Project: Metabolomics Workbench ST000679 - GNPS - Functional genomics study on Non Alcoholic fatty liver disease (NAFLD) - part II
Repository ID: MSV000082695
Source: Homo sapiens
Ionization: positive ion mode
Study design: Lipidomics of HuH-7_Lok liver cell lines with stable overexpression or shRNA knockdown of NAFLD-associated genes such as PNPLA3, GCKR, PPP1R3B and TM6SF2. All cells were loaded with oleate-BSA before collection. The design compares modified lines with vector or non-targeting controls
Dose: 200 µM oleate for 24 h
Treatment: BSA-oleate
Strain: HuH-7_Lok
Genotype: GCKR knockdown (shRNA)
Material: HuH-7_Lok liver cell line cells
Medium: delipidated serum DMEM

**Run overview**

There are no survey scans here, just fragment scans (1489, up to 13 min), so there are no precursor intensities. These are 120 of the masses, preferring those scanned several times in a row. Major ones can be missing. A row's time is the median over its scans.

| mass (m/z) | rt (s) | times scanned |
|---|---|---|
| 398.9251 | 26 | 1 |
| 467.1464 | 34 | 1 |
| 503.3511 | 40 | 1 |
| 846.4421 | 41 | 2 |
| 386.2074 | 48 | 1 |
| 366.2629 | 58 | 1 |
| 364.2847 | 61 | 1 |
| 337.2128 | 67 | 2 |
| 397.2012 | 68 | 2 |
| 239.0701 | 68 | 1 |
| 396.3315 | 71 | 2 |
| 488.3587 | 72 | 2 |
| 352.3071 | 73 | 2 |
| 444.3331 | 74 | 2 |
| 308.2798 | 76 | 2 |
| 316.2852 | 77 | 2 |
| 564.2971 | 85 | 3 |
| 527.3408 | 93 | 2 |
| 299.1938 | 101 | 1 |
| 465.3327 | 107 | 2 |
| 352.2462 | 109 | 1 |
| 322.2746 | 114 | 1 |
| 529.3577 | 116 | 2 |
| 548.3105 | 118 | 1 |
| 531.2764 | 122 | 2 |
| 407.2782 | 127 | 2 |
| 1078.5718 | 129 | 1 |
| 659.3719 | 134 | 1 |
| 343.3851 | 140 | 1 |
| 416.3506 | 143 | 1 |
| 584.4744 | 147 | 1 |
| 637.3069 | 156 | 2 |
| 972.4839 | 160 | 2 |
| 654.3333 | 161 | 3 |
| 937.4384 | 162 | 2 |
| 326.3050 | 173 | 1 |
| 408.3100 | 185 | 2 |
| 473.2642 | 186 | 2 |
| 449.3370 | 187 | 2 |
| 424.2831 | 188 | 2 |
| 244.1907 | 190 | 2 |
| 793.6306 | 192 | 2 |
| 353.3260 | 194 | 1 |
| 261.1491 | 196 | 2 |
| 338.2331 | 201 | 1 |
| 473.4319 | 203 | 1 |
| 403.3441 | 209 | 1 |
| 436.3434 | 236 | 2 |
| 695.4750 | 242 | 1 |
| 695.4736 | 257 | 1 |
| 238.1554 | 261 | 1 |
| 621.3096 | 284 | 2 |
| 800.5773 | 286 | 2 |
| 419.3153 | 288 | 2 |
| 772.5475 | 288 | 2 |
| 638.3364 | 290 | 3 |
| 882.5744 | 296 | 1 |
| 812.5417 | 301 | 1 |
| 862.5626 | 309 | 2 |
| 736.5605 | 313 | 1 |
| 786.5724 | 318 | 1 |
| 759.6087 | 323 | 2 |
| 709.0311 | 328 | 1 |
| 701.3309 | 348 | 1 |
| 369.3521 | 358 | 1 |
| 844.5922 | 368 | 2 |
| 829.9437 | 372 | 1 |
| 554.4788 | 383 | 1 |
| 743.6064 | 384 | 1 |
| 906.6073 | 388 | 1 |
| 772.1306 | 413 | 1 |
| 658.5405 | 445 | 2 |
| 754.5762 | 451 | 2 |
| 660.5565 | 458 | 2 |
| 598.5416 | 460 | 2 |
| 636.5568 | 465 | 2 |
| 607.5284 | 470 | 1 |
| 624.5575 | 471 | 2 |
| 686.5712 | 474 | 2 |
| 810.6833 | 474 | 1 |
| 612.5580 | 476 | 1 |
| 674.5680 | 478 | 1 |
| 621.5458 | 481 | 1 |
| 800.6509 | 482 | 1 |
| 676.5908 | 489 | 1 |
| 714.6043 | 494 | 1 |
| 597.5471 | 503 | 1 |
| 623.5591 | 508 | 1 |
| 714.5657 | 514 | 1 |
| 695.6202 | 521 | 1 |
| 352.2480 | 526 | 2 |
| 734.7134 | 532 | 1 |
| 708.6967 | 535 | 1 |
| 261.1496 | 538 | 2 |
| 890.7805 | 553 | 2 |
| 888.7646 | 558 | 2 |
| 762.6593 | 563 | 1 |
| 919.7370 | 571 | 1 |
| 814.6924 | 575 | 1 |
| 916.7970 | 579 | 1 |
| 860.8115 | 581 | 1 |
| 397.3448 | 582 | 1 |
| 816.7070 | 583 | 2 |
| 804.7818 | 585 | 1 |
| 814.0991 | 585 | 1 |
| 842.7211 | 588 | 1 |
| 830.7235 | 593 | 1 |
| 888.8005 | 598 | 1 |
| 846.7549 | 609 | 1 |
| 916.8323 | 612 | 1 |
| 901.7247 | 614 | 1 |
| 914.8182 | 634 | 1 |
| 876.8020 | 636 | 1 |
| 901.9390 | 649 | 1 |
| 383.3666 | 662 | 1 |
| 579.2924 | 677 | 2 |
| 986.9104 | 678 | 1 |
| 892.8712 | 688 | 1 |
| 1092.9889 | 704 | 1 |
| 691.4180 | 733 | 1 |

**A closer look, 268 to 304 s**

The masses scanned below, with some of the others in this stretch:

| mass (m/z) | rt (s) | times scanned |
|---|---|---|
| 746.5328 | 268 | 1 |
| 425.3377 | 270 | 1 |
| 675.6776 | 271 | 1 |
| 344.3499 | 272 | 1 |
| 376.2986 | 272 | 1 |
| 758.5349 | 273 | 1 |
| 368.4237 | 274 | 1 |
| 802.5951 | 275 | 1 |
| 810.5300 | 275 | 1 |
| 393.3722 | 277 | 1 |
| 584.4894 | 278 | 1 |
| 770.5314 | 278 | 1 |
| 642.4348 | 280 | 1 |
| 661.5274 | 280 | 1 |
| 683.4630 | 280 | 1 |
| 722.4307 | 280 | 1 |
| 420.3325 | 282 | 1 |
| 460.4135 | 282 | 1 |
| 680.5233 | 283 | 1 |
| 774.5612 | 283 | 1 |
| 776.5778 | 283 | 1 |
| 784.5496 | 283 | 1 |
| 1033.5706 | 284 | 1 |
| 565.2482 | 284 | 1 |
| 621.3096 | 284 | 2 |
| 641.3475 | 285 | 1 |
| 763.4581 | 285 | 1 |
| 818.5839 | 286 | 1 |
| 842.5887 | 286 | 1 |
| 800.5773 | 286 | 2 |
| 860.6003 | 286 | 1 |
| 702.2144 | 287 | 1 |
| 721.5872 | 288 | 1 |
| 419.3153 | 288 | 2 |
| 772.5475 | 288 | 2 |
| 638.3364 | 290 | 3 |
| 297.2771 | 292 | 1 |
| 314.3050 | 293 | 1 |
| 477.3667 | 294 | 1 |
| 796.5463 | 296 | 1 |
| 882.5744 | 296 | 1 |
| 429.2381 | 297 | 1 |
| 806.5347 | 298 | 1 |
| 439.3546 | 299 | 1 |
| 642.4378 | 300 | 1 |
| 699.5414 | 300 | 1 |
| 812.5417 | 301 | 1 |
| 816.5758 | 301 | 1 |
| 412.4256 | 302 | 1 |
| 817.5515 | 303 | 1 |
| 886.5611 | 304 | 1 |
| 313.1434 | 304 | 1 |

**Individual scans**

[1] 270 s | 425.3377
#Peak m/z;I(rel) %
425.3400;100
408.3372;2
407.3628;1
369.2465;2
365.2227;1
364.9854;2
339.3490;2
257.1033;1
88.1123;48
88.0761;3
Ion formula C27H46NaO2+; adduct and structure open. This ion alone may not settle the call.

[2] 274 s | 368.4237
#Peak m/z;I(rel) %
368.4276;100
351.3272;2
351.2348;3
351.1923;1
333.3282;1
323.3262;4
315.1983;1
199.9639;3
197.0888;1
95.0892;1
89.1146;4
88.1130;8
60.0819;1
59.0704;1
By mass alone: 88.1130 C5H14N+, 60.0819 C3H10N+. No formula scored well. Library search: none.

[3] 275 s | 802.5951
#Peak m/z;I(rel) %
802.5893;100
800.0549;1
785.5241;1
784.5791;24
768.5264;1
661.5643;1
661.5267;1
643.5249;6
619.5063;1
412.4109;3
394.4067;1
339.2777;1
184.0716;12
Likely the lipid PC 36:2;O (C44H84NO9P, [M+H]+). A better scan would help confirm this.
Assigned peaks:
802.5893 precursor
784.5791 C44H83NO8P+ loss of H2O

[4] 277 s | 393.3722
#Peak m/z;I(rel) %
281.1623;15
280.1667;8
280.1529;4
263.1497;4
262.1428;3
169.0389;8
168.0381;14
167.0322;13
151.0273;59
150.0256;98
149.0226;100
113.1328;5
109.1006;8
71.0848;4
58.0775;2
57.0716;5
Ion formula probably C26H49O2+. This ion alone may not settle the call. Some main peaks are unassigned, so the spectrum may be mixed.

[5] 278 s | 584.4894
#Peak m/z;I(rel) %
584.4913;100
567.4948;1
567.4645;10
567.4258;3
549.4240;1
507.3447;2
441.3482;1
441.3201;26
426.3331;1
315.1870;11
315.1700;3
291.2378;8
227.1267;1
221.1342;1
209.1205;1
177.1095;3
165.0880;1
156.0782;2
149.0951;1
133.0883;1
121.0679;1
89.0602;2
Precursor loses NH3 to 567.4645. By mass alone: 89.0602 C4H9O2+. No formula scored well. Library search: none.

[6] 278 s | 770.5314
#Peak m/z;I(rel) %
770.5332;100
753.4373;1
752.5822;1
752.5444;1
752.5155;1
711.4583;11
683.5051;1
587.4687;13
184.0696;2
Ion formula probably C40H78NNaO9P+. This ion alone may not settle the call.
Assigned peaks:
770.5332 precursor
752.5155 C40H76NNaO8P+ loss of H2O
711.4583 C37H69NaO9P+ loss of C3H9N

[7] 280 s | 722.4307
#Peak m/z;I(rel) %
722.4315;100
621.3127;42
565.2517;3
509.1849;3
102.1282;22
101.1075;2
By mass alone: 102.1282 C6H16N+. Ranked ion formulas (unconfirmed): C35H64NO14+, score 0.21. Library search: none.

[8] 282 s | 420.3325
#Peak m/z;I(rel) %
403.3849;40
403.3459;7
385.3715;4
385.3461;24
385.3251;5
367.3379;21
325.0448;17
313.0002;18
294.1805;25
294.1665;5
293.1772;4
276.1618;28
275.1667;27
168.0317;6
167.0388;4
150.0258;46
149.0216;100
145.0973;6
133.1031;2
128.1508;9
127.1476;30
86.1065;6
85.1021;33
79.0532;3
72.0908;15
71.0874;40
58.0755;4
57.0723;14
By mass alone: 127.1476 C9H19+, 85.1021 C6H13+. No formula scored well. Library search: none.

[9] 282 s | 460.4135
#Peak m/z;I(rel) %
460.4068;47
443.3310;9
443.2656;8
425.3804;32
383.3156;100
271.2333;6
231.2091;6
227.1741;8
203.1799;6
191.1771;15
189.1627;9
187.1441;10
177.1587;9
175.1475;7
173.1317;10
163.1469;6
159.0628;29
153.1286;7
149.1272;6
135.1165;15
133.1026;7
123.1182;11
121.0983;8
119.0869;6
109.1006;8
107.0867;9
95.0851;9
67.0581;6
Ion formula C30H54NO2+; adduct and structure open. A better scan would help confirm this.

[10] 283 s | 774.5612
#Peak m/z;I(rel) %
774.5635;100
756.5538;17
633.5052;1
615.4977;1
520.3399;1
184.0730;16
Likely the lipid PC 34:2;O (C42H80NO9P, [M+H]+).
Assigned peaks:
774.5635 precursor
756.5538 C42H79NO8P+ loss of H2O
633.5052 C39H69O6+
615.4977 C39H67O5+
184.0730 C5H15NO4P+

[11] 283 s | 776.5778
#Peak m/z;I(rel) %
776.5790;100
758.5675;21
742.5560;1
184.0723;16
Ion formula probably C42H83NO9P+.
Assigned peaks:
776.5790 precursor
758.5675 C42H81NO8P+ loss of H2O
184.0723 C5H15NO4P+

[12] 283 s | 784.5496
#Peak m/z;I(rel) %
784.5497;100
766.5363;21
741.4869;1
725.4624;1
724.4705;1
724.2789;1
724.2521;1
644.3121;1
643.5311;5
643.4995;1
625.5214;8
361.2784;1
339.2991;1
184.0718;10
Ion formula probably C43H79NO9P+. Class: Glycerophospholipids.
Assigned peaks:
784.5497 precursor
766.5363 C43H77NO8P+ loss of H2O
643.5311 C41H71O5+
625.5214 C41H69O4+
184.0718 C5H15NO4P+

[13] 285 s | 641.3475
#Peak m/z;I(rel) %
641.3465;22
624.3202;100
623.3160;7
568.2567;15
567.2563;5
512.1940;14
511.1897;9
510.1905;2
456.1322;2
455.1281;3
Precursor loses NH3 to 624.3202. No formula scored well. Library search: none.

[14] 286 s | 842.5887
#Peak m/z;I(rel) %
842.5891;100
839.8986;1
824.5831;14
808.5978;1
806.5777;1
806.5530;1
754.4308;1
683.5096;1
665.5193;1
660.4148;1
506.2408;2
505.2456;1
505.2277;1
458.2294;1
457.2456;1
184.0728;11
Ion formula probably C46H85NO10P+. This ion alone may not settle the call.
Assigned peaks:
842.5891 precursor
824.5831 C46H83NO9P+ loss of H2O
184.0728 C5H15NO4P+

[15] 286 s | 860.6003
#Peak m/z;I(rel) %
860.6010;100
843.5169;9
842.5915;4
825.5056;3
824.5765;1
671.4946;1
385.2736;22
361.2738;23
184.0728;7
Ion formula probably C46H87NO11P+.
Assigned peaks:
860.6010 precursor
842.5915 C46H85NO10P+ loss of H2O
824.5765 C46H83NO9P+ loss of 2 H2O
361.2738 C23H37O3+
184.0728 C5H15NO4P+
Possible structures for C46H87NO11P [M+H]+ (probability):
CCCCCCCCCCCCCCCCCC(=O)OCC(COP(=O)(O)OCC[N+](C)(C)C)OC(=O)CCCCCCC1C(O)CC(=O)C1C=CC(O)CCCCC 0.09
CCCCCCCCCCCCCCCCCC(=O)OC(COC(=O)CCCCCCC1C(O)CC(=O)C1C=CC(O)CCCCC)COP(=O)(O)OCC[N+](C)(C)C 0.04
other 0.87

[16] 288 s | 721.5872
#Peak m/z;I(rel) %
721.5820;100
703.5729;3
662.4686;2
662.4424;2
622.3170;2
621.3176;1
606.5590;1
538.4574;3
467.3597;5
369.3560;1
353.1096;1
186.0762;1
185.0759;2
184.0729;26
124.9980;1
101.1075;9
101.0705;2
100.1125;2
Precursor loses H2O to 703.5729. Ranked ion formulas (unconfirmed): C39H82N2O7P+, score 0.55. If right, neutral C39H81N2O7P, [M+H]+. Assuming C39H82N2O7P+: assigned ions: 703.5729 C39H80N2O6P+, 538.4574 C29H65NO5P+, 467.3597 C23H52N2O5P+, 184.0729 C5H15NO4P+, 101.1075 C5H13N2+, 101.0705 C4H9N2O+, 100.1125 C6H14N+. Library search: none.

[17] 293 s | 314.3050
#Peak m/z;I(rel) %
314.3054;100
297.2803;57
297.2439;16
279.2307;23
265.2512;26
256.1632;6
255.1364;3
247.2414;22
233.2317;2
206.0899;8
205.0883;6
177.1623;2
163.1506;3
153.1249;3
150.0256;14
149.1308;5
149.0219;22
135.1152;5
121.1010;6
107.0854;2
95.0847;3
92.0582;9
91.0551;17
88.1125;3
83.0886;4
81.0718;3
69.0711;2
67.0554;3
Tentatively the lipid FA 18:1 methyl ester (C19H36O2, [M+NH4]+). A better scan would help confirm this.
Assigned peaks:
314.3054 precursor
297.2803 C19H37O2+ loss of NH3
265.2512 C18H33O+
247.2414 C18H31+
121.1010 C9H13+
107.0854 C8H11+
95.0847 C7H11+
91.0551 C7H7+

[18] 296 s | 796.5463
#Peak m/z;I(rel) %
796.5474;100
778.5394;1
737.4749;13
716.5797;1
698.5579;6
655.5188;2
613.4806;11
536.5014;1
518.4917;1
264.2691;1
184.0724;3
Likely the lipid PC 34:2;O (C42H80NO9P, [M+Na]+).
Assigned peaks:
796.5474 precursor
778.5394 C42H78NNaO8P+ loss of H2O
737.4749 C39H71NaO9P+ loss of C3H9N
716.5797 C42H79NNaO6+ loss of HPO3
264.2691 C18H34N+

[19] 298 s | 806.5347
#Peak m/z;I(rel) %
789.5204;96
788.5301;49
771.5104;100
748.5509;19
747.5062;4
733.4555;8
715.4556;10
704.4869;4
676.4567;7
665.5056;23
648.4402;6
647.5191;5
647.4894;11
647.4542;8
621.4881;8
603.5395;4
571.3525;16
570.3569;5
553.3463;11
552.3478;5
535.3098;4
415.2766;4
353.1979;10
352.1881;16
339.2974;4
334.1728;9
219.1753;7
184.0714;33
Ion formula probably C43H78NNaO9P+. This ion alone may not settle the call.

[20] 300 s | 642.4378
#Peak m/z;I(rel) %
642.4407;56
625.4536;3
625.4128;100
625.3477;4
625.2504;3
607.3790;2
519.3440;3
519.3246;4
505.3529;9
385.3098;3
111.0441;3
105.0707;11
Ion formula probably C38H60NO7+.
Assigned peaks:
642.4407 precursor
625.4128 C38H57O7+ loss of NH3
505.3529 C30H49O6+
105.0707 C8H9+
Possible structures for C38H56O7 [M+NH4]+ (probability):
CCCCCCCCCCCCCCCC(=O)OCC(O)C1OC(c2ccc(C)cc2)OC2COC(c3ccc(C)cc3)OC21 (in silico) 0.10
other 0.90

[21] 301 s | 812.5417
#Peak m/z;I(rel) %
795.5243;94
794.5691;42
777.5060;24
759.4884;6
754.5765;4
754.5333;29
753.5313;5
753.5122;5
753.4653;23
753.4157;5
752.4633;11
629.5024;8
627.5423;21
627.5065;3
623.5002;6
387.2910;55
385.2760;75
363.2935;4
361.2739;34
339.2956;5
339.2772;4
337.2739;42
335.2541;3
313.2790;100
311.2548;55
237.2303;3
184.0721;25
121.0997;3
Ion formula C44H79NO10P+; adduct and structure open. Class: Glycerophospholipids.
Assigned peaks:
777.5060 C44H74O9P+ loss of H2O + NH3
754.5333 C42H77NO8P+ loss of C2H2O2
753.4653 C41H70O10P+ loss of C3H9N
752.4633 C41H69O10P+•
387.2910 C25H39O3+
361.2739 C23H37O3+
337.2739 C21H37O3+
184.0721 C5H15NO4P+

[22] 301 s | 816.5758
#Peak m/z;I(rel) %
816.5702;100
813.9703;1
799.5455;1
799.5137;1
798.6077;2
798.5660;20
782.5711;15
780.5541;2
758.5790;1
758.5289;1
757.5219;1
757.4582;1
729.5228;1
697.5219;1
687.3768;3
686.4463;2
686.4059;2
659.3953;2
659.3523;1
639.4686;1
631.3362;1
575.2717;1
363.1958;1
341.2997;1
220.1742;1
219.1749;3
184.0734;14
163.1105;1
Precursor loses H2O to 798.5660, 2 H2O to 780.5541. No formula scored well. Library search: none.

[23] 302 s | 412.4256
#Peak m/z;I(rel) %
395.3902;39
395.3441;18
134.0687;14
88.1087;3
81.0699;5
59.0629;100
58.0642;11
By mass alone: 81.0699 C6H9+, 58.0642 C3H8N+. No formula scored well. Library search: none.

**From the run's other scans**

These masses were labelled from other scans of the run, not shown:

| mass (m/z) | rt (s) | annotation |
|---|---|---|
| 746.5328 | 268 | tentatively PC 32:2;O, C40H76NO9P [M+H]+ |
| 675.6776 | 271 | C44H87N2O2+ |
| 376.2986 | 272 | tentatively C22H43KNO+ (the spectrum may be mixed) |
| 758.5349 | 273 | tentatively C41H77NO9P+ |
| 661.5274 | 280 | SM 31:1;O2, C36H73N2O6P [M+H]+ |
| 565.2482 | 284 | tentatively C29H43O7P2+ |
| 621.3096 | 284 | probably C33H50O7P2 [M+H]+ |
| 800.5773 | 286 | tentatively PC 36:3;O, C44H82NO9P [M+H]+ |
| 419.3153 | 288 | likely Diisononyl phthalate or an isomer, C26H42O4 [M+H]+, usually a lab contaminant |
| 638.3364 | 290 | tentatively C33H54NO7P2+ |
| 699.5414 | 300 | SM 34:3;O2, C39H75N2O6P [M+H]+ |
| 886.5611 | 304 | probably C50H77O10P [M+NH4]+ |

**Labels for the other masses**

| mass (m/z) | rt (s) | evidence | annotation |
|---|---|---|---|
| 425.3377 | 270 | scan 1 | probably C27H46NaO2+ |
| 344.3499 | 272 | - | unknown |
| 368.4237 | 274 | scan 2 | unknown |
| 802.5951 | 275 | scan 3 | likely PC 36:2;O, C44H84NO9P [M+H]+ |
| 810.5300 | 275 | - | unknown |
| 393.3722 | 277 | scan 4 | tentatively C26H49O2+ (the spectrum may be mixed) |
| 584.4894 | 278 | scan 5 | unknown |
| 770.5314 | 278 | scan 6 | tentatively C40H78NNaO9P+ |
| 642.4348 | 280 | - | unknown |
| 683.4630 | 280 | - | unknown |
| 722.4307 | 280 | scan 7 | unknown |
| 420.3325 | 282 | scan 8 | unknown |
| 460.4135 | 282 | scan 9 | probably C30H54NO2+ |
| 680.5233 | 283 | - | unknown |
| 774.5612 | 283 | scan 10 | likely PC 34:2;O, C42H80NO9P [M+H]+ |
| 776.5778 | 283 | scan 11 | tentatively C42H83NO9P+ |
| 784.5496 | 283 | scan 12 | tentatively C43H79NO9P+ |
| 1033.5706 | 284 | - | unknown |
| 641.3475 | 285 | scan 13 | unknown |
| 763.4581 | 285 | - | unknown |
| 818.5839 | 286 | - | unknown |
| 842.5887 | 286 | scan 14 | tentatively C46H85NO10P+ |
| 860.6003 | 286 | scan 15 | tentatively C46H87NO11P+ |
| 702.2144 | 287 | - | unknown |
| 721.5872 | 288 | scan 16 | unknown |
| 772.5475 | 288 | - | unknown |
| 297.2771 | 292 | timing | probably [M+H]+ of the molecule that gives 314.3050 (tentatively FA 18:1 methyl ester) |
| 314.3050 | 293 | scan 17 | tentatively FA 18:1 methyl ester, C19H36O2 [M+NH4]+ |
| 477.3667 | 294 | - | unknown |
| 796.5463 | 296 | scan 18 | likely PC 34:2;O, C42H80NO9P [M+Na]+ |
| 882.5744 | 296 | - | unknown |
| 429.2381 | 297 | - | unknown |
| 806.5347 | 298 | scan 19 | tentatively C43H78NNaO9P+ |
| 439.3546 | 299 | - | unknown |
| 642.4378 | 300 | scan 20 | tentatively C38H60NO7+ |
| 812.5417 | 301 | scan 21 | C44H79NO10P+ |
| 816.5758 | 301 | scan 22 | unknown |
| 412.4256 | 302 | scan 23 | unknown |
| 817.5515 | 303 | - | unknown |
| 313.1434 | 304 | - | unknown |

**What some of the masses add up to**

- At 293 s, 2 masses probably come from one molecule, tentatively FA 18:1 methyl ester (C19H36O2): 314.3050 [M+NH4]+ and 297.2771 [M+H]+.